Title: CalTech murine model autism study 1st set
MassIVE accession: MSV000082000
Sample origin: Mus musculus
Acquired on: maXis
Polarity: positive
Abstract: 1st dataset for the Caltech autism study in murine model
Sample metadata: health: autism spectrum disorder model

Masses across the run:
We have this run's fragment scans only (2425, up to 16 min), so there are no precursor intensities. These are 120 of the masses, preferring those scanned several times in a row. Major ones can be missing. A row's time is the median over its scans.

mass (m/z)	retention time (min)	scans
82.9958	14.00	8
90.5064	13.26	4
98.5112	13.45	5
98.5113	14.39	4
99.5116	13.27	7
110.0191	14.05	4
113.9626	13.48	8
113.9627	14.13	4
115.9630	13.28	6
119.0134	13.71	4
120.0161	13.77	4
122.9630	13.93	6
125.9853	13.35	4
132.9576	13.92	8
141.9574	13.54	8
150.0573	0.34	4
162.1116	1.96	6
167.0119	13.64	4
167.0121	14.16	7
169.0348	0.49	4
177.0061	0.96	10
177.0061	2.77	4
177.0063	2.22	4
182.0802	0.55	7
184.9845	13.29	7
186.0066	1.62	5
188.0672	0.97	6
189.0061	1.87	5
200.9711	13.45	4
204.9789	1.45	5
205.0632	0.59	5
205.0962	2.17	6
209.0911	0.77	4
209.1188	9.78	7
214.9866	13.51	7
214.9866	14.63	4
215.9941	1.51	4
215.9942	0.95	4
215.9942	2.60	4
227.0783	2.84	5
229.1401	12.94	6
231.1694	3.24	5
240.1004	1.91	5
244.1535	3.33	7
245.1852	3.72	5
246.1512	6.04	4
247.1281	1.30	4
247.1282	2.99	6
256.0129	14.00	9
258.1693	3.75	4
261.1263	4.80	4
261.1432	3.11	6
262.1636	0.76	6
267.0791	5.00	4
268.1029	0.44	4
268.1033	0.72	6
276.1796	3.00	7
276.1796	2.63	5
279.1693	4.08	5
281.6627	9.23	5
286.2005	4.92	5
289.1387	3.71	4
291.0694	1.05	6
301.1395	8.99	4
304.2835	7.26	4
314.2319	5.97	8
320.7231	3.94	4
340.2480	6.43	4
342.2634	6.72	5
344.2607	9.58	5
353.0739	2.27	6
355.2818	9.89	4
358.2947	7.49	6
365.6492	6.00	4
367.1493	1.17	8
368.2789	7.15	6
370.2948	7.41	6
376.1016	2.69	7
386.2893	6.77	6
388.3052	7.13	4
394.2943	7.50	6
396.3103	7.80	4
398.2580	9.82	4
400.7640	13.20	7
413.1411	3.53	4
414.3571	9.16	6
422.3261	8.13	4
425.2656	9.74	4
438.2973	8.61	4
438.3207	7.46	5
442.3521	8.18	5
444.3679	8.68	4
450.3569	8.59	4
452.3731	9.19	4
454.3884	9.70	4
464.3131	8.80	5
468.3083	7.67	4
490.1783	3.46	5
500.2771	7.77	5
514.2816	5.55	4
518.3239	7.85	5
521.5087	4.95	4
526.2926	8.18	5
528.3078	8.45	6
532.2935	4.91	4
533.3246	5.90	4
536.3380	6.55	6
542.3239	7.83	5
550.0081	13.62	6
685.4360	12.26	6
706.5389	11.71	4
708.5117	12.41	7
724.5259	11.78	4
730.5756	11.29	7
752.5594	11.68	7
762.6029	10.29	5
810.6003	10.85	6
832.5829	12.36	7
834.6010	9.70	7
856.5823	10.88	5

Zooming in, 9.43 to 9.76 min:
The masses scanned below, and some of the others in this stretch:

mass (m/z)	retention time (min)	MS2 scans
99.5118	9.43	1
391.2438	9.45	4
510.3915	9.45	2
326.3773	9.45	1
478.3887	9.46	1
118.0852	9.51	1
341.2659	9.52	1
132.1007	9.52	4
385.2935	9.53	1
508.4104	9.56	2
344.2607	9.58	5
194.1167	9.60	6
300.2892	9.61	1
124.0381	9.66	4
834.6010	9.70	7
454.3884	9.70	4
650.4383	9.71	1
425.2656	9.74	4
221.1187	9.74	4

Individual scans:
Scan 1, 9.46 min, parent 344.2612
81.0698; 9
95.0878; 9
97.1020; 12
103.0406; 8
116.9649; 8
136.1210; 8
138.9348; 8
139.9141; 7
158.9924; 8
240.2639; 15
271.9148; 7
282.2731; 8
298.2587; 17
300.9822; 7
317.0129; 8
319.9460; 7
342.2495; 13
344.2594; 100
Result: Small ions: 97.1020 C7H13+, 81.0698 C6H9+.

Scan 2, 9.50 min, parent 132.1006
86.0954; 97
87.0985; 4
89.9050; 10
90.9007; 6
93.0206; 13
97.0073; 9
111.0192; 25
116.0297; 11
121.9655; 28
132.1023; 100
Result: Tentatively Leucine, CC(C)CC(N)C(=O)O or a related isomer (C6H13NO2, [M+H]+). Estimated probability 0.52. Class: Carboxylic acids and derivatives. This scan alone may not settle the call.
Annotated peaks:
  132.1023 precursor
  86.0954 C5H12N+

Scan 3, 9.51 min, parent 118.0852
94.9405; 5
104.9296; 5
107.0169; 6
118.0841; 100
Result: Ion formula probably C5H12NO2+.

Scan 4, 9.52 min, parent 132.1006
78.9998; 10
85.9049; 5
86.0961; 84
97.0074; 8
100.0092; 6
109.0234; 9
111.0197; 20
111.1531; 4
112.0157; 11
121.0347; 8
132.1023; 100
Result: Tentatively Leucine, CC(C)CC(N)C(=O)O or a related isomer (C6H13NO2, [M+H]+). Estimated probability 0.56. Class: Carboxylic acids and derivatives. This scan alone may not settle the call.
Annotated peaks:
  132.1023 precursor
  86.0961 C5H12N+

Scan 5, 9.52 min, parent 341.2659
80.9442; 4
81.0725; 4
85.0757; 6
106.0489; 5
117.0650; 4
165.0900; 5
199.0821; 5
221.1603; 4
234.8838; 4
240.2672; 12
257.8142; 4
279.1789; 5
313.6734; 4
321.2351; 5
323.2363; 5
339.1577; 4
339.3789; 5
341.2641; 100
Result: Small ions: 106.0489 C3H8NO3+, 85.0757 C4H9N2+.

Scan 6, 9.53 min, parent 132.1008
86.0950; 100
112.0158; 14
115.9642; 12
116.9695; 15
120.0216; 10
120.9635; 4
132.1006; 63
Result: Tentatively Leucine, CC(C)CC(N)C(=O)O or a related isomer (C6H13NO2, [M+H]+). Estimated probability 0.50. Class: Carboxylic acids and derivatives.
Annotated peaks:
  132.1006 precursor
  86.0950 C5H12N+

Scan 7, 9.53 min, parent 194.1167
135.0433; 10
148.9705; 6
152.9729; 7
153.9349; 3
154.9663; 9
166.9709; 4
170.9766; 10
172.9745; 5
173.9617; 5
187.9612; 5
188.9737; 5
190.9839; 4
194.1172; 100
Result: Ion formula probably C11H16NO2+.

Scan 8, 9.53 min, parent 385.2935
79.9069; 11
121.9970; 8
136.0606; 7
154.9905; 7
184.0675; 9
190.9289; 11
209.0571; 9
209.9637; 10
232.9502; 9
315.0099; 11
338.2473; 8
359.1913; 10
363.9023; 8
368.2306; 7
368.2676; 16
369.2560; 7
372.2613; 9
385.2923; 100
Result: Ion formula probably C20H42NaO5+. This ion alone may not settle the call.

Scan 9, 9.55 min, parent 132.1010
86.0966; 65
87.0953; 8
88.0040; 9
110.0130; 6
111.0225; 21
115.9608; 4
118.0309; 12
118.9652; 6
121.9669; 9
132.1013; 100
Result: Tentatively Leucine, CC(C)CC(N)C(=O)O or a related isomer (C6H13NO2, [M+H]+). Estimated probability 0.59. Class: Carboxylic acids and derivatives. This scan alone may not settle the call.
Annotated peaks:
  132.1013 precursor
  86.0966 C5H12N+

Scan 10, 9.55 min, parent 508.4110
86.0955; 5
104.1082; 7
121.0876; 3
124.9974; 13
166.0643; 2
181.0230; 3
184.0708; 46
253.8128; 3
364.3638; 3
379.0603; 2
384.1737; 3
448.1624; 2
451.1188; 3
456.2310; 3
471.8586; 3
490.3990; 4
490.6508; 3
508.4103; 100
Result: Ion formula probably C27H59NO5P+. Estimated probability 0.59.
Annotated peaks:
  508.4103 precursor
  490.3990 C27H57NO4P+
  184.0708 C5H15NO4P+
  86.0955 C5H12N+

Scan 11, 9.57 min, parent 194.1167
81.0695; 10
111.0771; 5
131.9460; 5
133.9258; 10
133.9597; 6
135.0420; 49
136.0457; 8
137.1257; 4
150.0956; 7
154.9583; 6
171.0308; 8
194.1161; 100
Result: Ion formula probably C11H16NO2+. Estimated probability 0.87.
Annotated peaks:
  194.1161 precursor
  135.0420 C8H7O2+
  81.0695 C6H9+

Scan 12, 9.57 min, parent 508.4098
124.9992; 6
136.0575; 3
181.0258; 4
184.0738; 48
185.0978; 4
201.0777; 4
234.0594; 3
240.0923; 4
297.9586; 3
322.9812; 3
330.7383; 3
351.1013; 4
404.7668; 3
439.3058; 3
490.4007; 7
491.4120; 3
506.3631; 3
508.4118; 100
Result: Neutral losses: H2O to 490.4007. Candidate ion formulas, none certain: C34H54NO2+ 0.41.

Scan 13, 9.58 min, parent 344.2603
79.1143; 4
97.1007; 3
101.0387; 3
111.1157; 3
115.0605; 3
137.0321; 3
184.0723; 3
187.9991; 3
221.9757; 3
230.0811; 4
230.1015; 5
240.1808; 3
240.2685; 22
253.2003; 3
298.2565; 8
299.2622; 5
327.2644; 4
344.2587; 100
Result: Small ions: 111.1157 C8H15+, 101.0387 C8H5+, 97.1007 C7H13+.

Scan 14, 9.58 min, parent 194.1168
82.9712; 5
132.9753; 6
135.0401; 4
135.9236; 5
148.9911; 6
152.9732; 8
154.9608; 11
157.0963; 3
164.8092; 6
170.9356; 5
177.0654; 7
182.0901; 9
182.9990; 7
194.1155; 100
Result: Ion formula probably C11H16NO2+. This scan alone may not settle the call.

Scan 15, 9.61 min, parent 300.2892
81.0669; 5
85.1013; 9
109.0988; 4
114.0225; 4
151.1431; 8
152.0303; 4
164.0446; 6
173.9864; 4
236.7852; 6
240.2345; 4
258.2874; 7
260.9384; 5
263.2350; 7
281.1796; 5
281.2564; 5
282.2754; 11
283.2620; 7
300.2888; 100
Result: Composition C18H38NO2+; not identified further.

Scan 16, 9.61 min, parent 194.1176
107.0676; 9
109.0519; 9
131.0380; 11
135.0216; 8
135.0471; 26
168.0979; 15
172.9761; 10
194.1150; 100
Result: Ion formula probably C11H16NO2+. This scan alone may not settle the call.

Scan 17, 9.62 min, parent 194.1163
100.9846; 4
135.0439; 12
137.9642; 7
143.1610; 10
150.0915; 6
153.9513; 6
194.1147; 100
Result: Ion formula probably C11H16NO2+. This scan alone may not settle the call.

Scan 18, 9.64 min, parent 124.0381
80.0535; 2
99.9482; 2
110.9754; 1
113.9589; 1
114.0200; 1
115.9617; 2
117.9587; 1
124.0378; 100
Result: Composition C6H6NO2+; not identified further. This scan alone may not settle the call.

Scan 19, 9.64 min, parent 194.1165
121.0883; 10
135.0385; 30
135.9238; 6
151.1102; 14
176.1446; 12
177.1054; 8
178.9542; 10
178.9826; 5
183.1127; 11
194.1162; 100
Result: Ion formula probably C11H16NO2+. This scan alone may not settle the call.

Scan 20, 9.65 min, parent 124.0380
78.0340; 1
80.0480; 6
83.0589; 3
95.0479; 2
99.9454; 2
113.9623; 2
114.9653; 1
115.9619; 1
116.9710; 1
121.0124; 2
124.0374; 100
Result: Ion formula probably C6H6NO2+. This scan alone may not settle the call.

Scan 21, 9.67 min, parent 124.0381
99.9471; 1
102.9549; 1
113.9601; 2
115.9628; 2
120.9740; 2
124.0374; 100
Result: Ion formula probably C6H6NO2+. This scan alone may not settle the call.

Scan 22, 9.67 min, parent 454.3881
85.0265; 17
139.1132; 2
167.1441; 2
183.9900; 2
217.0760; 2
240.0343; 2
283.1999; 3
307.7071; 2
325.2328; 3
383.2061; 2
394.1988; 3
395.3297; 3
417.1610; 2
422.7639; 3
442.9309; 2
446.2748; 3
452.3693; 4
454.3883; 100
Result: Composition C27H52NO4+; not identified further. This scan alone may not settle the call.

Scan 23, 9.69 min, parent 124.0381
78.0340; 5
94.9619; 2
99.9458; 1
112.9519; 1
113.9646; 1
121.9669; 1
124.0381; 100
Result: Tentatively Picolinic acid, O=C(O)c1ccccn1 (C6H5NO2, [M+H]+).

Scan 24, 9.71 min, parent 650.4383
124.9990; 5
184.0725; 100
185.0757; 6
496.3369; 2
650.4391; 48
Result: Composition C33H65NO9P+; not identified further. Estimated probability 1.00. Class: Glycerophospholipids.
Annotated peaks:
  650.4391 precursor
  184.0725 C5H15NO4P+
  124.9990 C2H6O4P+

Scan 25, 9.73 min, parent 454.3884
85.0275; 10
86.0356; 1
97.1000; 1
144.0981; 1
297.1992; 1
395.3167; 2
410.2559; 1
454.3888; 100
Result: Tentatively the lipid CAR 20:1 (C27H52NO4, [M]+). Estimated probability 0.60.
Annotated peaks:
  454.3888 precursor
  395.3167 C24H43O4+
  97.1000 C7H13+
  85.0275 C4H5O2+

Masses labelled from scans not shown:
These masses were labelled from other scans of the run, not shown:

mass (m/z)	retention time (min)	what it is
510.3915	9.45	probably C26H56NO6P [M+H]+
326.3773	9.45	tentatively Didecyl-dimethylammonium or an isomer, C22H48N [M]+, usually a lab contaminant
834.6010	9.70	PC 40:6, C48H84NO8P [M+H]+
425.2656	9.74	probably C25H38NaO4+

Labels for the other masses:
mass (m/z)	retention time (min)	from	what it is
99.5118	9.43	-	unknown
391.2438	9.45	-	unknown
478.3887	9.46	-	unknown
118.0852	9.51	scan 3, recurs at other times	tentatively C5H12NO2+ (perhaps background, or a peak's tail)
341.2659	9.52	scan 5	unknown
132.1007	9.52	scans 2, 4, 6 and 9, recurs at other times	tentatively Leucine or an isomer, C6H13NO2 [M+H]+ (perhaps background, or a peak's tail)
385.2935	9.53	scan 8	tentatively C20H42NaO5+
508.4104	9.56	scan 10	tentatively C27H59NO5P+
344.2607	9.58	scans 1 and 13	unknown
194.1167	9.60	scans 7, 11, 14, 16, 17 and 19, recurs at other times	tentatively C11H16NO2+ (perhaps background, or a peak's tail)
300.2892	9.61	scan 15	probably C18H38NO2+
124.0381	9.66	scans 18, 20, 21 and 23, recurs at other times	tentatively Picolinic acid, C6H5NO2 [M+H]+ (perhaps background, or a peak's tail)
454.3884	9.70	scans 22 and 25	tentatively CAR 20:1, C27H52NO4 [M]+
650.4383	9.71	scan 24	C33H65NO9P+
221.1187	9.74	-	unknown